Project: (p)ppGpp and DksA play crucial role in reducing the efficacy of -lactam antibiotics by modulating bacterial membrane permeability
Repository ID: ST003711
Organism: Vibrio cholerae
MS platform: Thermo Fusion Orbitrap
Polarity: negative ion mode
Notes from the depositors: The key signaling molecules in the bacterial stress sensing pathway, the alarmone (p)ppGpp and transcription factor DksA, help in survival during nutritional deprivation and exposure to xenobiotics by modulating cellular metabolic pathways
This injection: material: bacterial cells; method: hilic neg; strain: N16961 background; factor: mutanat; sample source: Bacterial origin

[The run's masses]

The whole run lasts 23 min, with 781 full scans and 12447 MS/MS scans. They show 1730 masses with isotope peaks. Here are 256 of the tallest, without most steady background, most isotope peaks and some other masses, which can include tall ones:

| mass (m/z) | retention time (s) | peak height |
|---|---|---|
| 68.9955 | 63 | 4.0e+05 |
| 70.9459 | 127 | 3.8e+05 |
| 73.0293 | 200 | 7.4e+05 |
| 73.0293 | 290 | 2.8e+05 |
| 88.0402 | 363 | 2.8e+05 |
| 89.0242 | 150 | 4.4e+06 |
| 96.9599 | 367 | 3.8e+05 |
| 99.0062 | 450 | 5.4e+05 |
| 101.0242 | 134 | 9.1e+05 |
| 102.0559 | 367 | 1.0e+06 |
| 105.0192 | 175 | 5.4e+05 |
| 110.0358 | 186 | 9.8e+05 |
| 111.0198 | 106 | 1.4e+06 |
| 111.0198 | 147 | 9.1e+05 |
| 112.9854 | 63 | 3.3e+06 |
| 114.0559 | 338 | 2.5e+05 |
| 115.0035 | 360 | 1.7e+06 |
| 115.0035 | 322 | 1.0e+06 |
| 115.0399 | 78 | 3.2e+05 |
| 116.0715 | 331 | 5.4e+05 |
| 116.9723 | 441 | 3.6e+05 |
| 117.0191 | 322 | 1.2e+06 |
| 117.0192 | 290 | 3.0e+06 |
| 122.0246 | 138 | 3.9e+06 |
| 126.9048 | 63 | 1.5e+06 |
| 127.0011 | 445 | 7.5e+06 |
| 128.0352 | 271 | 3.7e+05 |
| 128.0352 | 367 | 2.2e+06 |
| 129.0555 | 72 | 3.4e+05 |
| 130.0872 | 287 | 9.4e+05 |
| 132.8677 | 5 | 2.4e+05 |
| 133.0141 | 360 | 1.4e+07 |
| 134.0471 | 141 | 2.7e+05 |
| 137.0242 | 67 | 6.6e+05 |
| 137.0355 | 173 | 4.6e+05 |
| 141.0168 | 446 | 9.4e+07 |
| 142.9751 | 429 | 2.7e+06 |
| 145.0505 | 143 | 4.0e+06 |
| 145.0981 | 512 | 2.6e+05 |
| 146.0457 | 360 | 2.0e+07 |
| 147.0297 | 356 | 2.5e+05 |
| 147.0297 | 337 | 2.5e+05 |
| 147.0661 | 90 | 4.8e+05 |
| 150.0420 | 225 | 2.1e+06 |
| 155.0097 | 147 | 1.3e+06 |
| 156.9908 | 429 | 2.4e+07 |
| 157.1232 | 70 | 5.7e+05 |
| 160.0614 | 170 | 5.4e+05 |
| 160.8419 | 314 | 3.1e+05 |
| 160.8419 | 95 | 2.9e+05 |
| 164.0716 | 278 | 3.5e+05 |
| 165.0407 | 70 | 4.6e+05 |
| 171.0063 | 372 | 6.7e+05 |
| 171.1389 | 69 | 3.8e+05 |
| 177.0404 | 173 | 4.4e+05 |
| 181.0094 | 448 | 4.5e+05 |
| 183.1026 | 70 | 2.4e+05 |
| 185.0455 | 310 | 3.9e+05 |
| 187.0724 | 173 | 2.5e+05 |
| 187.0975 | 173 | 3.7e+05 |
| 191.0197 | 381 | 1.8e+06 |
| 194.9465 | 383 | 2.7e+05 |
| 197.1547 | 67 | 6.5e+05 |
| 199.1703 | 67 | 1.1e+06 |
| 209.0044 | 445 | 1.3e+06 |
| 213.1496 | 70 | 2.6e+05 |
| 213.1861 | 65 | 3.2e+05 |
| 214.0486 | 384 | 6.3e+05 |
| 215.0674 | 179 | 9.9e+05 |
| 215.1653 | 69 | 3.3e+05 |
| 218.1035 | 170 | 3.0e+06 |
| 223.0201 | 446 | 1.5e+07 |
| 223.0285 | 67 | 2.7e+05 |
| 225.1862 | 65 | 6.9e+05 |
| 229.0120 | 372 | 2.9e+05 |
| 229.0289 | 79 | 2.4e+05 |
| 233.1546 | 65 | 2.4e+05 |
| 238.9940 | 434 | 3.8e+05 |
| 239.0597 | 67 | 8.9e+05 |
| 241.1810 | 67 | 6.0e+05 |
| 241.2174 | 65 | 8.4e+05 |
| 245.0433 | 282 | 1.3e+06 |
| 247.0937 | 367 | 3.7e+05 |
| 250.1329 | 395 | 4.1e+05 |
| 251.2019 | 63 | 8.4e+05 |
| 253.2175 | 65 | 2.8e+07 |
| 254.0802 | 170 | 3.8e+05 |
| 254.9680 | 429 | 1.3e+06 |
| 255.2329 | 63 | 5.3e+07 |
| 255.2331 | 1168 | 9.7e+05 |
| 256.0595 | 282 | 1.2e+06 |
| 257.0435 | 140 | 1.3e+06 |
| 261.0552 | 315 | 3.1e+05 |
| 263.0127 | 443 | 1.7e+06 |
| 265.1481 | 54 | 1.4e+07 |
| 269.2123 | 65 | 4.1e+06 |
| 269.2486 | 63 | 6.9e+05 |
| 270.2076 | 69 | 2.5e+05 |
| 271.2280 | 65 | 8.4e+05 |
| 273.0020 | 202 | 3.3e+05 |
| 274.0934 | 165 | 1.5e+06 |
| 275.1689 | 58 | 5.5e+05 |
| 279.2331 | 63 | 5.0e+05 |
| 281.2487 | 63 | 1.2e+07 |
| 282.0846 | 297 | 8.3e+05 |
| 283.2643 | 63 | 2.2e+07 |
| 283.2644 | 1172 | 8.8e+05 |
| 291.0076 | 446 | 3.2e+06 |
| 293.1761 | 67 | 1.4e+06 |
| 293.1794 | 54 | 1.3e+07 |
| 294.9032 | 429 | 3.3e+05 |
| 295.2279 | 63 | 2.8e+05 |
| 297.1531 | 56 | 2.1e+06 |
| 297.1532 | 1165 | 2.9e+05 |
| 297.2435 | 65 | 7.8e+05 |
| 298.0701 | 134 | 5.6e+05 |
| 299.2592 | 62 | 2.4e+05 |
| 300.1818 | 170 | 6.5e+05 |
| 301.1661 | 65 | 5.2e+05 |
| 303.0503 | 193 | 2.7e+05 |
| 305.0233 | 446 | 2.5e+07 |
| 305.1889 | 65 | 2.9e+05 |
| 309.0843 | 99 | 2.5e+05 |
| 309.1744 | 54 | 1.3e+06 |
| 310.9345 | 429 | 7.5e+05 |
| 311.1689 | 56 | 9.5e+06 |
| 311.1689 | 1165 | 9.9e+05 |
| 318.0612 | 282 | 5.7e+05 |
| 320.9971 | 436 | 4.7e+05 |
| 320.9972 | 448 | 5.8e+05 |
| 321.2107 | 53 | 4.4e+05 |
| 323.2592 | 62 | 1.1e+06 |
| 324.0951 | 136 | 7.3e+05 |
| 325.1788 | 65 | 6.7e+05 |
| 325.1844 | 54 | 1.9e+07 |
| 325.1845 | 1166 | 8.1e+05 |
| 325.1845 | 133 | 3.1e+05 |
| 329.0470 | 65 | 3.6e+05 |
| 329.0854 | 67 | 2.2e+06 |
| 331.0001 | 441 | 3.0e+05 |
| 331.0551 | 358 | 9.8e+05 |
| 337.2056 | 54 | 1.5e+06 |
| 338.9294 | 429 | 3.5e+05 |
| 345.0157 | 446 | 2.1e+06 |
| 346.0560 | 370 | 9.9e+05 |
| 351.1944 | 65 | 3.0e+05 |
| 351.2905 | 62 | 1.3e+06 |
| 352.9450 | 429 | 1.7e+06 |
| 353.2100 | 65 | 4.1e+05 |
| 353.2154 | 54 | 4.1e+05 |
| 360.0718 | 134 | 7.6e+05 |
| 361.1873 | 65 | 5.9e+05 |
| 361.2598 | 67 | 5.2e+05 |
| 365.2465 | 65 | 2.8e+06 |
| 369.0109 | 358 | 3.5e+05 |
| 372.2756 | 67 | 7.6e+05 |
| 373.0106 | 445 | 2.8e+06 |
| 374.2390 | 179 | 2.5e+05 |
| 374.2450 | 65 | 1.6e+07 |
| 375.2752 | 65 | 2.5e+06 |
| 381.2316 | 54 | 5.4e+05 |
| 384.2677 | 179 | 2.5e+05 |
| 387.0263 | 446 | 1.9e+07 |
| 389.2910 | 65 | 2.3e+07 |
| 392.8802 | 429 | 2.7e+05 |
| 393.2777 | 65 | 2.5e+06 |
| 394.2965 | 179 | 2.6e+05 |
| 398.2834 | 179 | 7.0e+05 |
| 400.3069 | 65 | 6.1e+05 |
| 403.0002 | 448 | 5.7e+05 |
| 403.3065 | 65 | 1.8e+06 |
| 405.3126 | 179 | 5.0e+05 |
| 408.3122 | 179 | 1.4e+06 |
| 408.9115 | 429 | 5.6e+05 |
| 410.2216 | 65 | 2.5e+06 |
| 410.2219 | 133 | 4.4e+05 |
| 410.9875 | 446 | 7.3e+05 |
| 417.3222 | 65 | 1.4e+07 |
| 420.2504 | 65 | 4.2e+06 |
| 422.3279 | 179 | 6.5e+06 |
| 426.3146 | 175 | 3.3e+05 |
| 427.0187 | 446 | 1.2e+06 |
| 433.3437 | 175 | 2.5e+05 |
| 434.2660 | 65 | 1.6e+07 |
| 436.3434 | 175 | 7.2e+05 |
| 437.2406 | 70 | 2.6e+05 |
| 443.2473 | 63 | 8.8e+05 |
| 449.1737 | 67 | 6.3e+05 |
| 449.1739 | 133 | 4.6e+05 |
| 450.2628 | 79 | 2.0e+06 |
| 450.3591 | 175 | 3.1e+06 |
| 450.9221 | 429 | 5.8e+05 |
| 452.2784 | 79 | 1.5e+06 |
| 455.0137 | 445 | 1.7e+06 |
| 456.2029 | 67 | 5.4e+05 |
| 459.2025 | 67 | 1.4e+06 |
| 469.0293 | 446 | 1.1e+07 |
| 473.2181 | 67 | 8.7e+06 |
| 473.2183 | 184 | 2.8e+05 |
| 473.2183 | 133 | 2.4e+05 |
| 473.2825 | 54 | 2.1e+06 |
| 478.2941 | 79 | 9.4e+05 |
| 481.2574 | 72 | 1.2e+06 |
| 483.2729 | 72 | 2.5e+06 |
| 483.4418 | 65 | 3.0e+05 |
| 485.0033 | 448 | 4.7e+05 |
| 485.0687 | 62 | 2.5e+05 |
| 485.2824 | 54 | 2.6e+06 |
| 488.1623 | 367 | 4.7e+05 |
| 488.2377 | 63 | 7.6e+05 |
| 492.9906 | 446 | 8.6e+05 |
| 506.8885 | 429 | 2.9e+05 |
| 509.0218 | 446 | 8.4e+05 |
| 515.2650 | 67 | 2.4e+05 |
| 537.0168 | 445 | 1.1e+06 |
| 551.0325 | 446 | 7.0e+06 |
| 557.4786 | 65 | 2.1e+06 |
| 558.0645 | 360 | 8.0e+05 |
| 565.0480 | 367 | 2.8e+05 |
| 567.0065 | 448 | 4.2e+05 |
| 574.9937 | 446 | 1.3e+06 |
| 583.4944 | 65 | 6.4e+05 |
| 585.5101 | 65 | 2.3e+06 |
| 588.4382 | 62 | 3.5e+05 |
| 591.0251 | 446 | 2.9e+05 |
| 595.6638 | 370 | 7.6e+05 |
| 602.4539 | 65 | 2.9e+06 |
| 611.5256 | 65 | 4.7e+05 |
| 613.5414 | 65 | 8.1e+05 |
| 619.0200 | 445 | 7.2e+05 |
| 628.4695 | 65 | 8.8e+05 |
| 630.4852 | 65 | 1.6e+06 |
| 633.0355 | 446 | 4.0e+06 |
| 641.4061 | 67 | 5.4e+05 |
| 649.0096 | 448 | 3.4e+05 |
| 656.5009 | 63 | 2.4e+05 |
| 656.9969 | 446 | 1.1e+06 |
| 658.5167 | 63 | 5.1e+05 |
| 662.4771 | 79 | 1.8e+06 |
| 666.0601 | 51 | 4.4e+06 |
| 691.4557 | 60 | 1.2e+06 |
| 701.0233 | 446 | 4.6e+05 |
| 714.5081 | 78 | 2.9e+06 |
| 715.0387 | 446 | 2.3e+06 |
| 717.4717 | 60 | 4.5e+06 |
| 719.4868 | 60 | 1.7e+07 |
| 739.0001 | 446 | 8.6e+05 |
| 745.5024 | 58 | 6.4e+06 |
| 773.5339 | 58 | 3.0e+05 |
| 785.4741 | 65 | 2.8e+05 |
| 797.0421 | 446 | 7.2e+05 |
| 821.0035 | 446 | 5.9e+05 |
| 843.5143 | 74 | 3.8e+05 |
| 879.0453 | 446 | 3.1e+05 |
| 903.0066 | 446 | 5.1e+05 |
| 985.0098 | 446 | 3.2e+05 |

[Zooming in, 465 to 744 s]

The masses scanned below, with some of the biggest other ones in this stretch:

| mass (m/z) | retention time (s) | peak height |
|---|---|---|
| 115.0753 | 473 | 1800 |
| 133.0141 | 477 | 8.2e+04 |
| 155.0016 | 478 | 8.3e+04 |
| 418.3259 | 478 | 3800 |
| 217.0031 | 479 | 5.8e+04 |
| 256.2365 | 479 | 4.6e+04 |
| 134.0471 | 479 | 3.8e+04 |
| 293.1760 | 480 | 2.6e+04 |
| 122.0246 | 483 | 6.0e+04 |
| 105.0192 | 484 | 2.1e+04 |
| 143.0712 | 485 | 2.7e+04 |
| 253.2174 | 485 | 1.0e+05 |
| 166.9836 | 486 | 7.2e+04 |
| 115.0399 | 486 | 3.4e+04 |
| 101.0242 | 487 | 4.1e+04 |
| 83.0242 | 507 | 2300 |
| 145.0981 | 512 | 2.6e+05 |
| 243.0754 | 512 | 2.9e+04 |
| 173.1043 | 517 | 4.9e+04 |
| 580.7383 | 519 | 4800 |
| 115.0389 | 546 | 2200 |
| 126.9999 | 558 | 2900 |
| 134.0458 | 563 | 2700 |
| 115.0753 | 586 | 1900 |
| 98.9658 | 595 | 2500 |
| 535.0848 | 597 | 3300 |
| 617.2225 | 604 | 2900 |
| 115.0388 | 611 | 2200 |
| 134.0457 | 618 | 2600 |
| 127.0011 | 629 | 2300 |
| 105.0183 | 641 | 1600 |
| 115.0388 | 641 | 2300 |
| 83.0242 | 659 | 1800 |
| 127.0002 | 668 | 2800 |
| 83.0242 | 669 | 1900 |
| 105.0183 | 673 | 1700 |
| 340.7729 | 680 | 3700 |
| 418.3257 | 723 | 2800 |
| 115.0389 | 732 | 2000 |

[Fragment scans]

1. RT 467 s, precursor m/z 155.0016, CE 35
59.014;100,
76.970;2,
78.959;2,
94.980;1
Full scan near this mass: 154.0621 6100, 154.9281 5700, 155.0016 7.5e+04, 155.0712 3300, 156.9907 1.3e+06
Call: Tentative composition C3H7O5S-. The call may need more than this one scan.
Candidates for C3H8O5S [M-H]-, with the chance of each:
LLQ, O=S(=O)(O)CC(O)CO (0.45)
2,2-dihydroxypropane-1-sulfonic acid, CC(O)(O)CS(=O)(=O)O (0.03)
something else (0.52)
Fragment ions:
59.014: C2H3O2- (CH4O3S lost)

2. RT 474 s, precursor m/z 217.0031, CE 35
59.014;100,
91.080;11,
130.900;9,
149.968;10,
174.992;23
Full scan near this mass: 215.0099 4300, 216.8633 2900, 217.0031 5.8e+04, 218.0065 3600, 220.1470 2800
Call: Neutral losses: C2H2O to 174.992. Formula: undetermined. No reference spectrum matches.

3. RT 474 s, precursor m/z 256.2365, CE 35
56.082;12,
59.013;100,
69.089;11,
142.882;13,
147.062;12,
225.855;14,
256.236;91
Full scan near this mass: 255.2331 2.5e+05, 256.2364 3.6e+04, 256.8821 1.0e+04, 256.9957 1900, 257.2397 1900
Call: The ion is C16H31O2-. The selected precursor is its M+1 isotope peak.

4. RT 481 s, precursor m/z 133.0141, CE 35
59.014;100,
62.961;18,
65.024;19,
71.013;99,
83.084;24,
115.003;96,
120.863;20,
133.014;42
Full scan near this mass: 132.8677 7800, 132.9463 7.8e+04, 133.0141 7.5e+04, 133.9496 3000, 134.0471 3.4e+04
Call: Tentatively Malic acid, O=C(O)CC(O)C(=O)O (C4H6O5, [M-H]-). The spectrum may be mixed.
Candidates for C4H6O5 [M-H]-, with the chance of each:
Malic acid, O=C(O)CC(O)C(=O)O (0.57)
2,3-dihydroxy-4-oxobutanoic acid, O=CC(O)C(O)C(=O)O (0.13)
something else (0.30)
Fragment ions:
133.014: C4H5O5- (precursor)
115.003: C4H3O4- (H2O lost)
71.013: C3H3O2- (CH2O3 lost)
59.014: C2H3O2- (C2H2O3 lost)

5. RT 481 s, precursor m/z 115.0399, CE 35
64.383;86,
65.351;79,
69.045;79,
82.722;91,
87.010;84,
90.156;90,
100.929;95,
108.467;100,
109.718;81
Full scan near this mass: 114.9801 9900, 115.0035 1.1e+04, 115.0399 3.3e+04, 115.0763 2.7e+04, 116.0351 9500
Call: Tentative composition C5H7O3-. This scan alone may not settle the call. Much of the strong signal is not assigned to this ion. The spectrum may be mixed.

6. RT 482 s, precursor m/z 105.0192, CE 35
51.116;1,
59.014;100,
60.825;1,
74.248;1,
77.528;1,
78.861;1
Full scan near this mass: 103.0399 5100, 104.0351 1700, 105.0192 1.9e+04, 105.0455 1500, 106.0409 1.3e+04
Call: Tentative composition C3H5O4-. This scan alone may not settle the call.
Fragment ions:
59.014: C2H3O2- (CH2O2 lost)

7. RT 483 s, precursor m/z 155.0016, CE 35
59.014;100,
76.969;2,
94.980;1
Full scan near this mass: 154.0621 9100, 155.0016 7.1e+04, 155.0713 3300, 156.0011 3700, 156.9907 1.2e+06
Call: Tentative composition C3H7O5S-. The call may need more than this one scan.
Candidates for C3H8O5S [M-H]-, with the chance of each:
LLQ, O=S(=O)(O)CC(O)CO (0.45)
2,2-dihydroxypropane-1-sulfonic acid, CC(O)(O)CS(=O)(=O)O (0.03)
something else (0.52)
Fragment ions:
59.014: C2H3O2- (CH4O3S lost)

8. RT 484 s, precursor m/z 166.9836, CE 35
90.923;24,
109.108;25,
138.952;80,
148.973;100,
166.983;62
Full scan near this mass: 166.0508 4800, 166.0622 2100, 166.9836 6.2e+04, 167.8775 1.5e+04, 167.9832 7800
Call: Reads as inorganic or metal-containing ion.

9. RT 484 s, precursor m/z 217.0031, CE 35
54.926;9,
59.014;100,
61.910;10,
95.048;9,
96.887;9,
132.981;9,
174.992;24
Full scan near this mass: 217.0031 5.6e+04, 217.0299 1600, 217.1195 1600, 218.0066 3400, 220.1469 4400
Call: Neutral losses: C2H2O to 174.992. Formula: undetermined. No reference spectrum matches.

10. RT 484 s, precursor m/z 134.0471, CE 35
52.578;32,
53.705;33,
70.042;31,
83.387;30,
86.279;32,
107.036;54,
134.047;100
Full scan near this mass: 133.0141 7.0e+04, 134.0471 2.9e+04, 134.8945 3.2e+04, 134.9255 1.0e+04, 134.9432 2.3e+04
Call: The ion is C5H4N5-. This scan alone may not settle the call.

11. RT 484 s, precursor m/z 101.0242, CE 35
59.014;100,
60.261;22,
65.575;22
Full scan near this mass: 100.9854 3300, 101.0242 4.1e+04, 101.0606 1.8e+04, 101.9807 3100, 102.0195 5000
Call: The ion is C4H5O3-. This scan alone may not settle the call.
Fragment ions:
59.014: C2H3O2- (C2H2O lost)

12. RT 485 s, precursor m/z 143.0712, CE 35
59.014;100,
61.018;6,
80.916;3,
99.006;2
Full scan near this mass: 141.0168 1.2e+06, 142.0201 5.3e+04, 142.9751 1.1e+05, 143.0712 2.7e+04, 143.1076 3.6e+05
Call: Ion C7H11O3-, likely [M-H]- of C7H12O3; structure open. The spectrum may be mixed.
Fragment ions:
59.014: C2H3O2- (C5H8O lost)

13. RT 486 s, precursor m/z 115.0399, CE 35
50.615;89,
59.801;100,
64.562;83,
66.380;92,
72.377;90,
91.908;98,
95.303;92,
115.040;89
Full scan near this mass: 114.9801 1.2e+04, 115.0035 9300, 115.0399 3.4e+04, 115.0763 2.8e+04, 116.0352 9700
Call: The ion is C5H7O3-. This scan alone may not settle the call. Much of the strong signal is not assigned to this ion. The spectrum may be mixed.

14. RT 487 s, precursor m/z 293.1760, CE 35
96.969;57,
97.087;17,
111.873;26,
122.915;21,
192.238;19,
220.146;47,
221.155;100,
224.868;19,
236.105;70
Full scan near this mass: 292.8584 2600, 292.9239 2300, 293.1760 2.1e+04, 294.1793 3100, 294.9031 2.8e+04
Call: The ion is C17H25O4-. This scan alone may not settle the call.
Fragment ions:
236.105: C13H16O4-•
221.155: C14H21O2- (C3H4O2 lost)
220.146: C14H20O2-•

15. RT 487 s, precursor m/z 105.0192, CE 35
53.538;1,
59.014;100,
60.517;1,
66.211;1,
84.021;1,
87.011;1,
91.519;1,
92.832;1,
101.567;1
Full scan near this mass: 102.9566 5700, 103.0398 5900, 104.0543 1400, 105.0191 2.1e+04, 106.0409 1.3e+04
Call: Tentative composition C3H5O4-.
Fragment ions:
59.014: C2H3O2- (CH2O2 lost)

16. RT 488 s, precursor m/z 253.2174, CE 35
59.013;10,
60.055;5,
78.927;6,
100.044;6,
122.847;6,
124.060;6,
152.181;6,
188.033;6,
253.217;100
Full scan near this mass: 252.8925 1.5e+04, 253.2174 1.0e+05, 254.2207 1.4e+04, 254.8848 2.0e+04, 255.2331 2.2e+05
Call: Tentative composition C16H29O2-.

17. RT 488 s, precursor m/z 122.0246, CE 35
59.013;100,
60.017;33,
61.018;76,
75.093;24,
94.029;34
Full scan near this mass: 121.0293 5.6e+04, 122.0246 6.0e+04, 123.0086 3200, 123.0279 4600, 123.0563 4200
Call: Ion C6H4NO2-, likely [M-H]- of C6H5NO2; structure open.

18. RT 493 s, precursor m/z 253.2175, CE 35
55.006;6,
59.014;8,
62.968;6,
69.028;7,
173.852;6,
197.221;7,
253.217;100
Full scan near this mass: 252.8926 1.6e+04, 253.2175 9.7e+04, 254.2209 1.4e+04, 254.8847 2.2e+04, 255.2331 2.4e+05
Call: Tentative composition C16H29O2-.

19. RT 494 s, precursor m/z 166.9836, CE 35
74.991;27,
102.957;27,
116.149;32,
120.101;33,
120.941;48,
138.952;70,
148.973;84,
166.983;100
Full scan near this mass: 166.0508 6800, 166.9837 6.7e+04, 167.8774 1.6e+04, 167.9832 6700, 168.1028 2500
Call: Reads as inorganic or metal-containing ion. This scan alone may not settle the call.

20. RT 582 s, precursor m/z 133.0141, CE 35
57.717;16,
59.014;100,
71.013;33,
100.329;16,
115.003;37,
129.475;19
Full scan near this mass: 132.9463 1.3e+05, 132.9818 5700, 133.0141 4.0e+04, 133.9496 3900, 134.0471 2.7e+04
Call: The ion is C4H5O5-. The spectrum may be mixed.
Fragment ions:
115.003: C4H3O4- (H2O lost)
71.013: C3H3O2- (CH2O3 lost)
59.014: C2H3O2- (C2H2O3 lost)

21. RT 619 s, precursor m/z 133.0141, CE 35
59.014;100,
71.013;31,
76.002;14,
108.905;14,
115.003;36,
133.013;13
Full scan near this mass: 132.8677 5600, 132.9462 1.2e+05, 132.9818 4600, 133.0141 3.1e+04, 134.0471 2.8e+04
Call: The ion is C4H5O5-.
Fragment ions:
133.013: C4H5O5- (precursor)
115.003: C4H3O4- (H2O lost)
71.013: C3H3O2- (CH2O3 lost)
59.014: C2H3O2- (C2H2O3 lost)

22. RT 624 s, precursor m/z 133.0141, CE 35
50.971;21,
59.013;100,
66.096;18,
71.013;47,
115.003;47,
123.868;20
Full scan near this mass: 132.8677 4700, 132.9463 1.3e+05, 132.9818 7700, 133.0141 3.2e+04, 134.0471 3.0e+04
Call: The ion is C4H5O5-.
Fragment ions:
115.003: C4H3O4- (H2O lost)
71.013: C3H3O2- (CH2O3 lost)
59.013: C2H3O2- (C2H2O3 lost)

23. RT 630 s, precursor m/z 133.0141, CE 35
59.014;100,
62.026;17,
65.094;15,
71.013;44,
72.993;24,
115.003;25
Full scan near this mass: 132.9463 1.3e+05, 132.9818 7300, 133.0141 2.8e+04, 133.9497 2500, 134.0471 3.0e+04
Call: The ion is C4H5O5-.
Fragment ions:
115.003: C4H3O4- (H2O lost)
72.993: C2HO3- (C2H4O2 lost)
71.013: C3H3O2- (CH2O3 lost)
59.014: C2H3O2- (C2H2O3 lost)

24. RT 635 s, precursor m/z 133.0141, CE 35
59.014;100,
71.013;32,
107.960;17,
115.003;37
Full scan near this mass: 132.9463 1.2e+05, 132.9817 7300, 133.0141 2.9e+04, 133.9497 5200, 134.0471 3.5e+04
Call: The ion is C4H5O5-.
Fragment ions:
115.003: C4H3O4- (H2O lost)
71.013: C3H3O2- (CH2O3 lost)
59.014: C2H3O2- (C2H2O3 lost)

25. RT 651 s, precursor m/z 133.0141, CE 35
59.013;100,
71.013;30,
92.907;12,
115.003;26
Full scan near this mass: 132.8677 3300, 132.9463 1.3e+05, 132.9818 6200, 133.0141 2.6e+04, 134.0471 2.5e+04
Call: The ion is C4H5O5-.
Fragment ions:
115.003: C4H3O4- (H2O lost)
71.013: C3H3O2- (CH2O3 lost)
59.013: C2H3O2- (C2H2O3 lost)

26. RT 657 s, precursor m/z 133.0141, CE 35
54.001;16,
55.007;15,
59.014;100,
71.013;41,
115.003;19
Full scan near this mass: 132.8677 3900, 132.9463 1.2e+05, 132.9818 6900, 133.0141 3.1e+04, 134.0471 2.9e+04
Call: The ion is C4H5O5-.
Fragment ions:
115.003: C4H3O4- (H2O lost)
71.013: C3H3O2- (CH2O3 lost)
59.014: C2H3O2- (C2H2O3 lost)

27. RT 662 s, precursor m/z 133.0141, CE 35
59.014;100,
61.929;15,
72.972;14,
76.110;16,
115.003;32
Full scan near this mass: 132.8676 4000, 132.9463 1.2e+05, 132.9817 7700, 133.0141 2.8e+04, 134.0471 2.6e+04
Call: The ion is C4H5O5-.
Fragment ions:
115.003: C4H3O4- (H2O lost)
59.014: C2H3O2- (C2H2O3 lost)

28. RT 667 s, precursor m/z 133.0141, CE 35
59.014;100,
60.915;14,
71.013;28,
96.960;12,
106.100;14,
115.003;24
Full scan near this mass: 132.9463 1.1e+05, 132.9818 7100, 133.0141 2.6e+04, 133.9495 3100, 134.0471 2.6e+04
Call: The ion is C4H5O5-.
Fragment ions:
115.003: C4H3O4- (H2O lost)
71.013: C3H3O2- (CH2O3 lost)
59.014: C2H3O2- (C2H2O3 lost)

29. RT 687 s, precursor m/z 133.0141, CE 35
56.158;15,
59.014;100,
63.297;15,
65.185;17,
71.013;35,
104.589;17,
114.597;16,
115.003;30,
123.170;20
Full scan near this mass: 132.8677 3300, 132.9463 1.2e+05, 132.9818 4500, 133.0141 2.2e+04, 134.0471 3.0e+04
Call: The ion is C4H5O5-. The spectrum may be mixed.
Fragment ions:
115.003: C4H3O4- (H2O lost)
71.013: C3H3O2- (CH2O3 lost)
59.014: C2H3O2- (C2H2O3 lost)

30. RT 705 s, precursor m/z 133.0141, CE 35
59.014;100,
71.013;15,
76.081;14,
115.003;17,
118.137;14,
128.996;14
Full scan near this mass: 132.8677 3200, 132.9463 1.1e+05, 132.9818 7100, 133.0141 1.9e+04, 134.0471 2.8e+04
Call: The ion is C4H5O5-.
Fragment ions:
115.003: C4H3O4- (H2O lost)
71.013: C3H3O2- (CH2O3 lost)
59.014: C2H3O2- (C2H2O3 lost)

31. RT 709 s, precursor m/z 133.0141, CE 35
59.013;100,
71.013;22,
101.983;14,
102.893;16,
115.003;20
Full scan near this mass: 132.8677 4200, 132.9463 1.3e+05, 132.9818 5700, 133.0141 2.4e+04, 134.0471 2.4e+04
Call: The ion is C4H5O5-.
Fragment ions:
115.003: C4H3O4- (H2O lost)
71.013: C3H3O2- (CH2O3 lost)
59.013: C2H3O2- (C2H2O3 lost)

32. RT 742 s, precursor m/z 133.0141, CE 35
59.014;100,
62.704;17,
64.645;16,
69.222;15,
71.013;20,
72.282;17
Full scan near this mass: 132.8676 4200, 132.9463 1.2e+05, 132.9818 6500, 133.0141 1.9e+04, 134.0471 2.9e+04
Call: Tentative composition C4H5O5-. The spectrum may be mixed.
Fragment ions:
71.013: C3H3O2- (CH2O3 lost)
59.014: C2H3O2- (C2H2O3 lost)

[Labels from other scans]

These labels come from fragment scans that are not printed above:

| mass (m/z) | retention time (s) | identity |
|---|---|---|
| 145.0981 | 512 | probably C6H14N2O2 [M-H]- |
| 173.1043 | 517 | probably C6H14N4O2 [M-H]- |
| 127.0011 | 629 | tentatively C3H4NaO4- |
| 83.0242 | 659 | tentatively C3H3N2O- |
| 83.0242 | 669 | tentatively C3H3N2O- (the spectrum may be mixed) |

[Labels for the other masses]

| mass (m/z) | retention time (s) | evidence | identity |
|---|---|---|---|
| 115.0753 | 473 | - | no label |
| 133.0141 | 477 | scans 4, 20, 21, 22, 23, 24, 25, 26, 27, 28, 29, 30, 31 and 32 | tentatively Malic acid, C4H6O5 [M-H]- (the spectrum may be mixed) |
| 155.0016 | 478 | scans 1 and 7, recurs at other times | tentatively C3H7O5S- (perhaps background, or a peak's tail) |
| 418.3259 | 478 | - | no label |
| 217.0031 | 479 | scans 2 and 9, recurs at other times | no label (perhaps background, or a peak's tail) |
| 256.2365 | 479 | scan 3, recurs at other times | perhaps an isotope peak of C16H31O2- (perhaps background, or a peak's tail) |
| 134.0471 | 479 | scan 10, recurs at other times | probably C5H4N5- (perhaps background, or a peak's tail) |
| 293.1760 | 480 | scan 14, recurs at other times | probably C17H25O4- (perhaps background, or a peak's tail) |
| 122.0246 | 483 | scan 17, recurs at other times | probably C6H5NO2 [M-H]- (perhaps background, or a peak's tail) |
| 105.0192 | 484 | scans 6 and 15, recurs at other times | tentatively C3H5O4- (perhaps background, or a peak's tail) |
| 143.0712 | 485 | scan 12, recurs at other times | probably C7H12O3 [M-H]- (the spectrum may be mixed) (perhaps background, or a peak's tail) |
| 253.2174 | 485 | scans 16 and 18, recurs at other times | tentatively C16H29O2- (perhaps background, or a peak's tail) |
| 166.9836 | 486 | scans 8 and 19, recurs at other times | probably an inorganic or metal-containing ion (perhaps background, or a peak's tail) |
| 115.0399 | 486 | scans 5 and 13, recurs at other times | tentatively C5H7O3- (the spectrum may be mixed) (perhaps background, or a peak's tail) |
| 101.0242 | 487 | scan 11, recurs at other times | probably C4H5O3- (perhaps background, or a peak's tail) |
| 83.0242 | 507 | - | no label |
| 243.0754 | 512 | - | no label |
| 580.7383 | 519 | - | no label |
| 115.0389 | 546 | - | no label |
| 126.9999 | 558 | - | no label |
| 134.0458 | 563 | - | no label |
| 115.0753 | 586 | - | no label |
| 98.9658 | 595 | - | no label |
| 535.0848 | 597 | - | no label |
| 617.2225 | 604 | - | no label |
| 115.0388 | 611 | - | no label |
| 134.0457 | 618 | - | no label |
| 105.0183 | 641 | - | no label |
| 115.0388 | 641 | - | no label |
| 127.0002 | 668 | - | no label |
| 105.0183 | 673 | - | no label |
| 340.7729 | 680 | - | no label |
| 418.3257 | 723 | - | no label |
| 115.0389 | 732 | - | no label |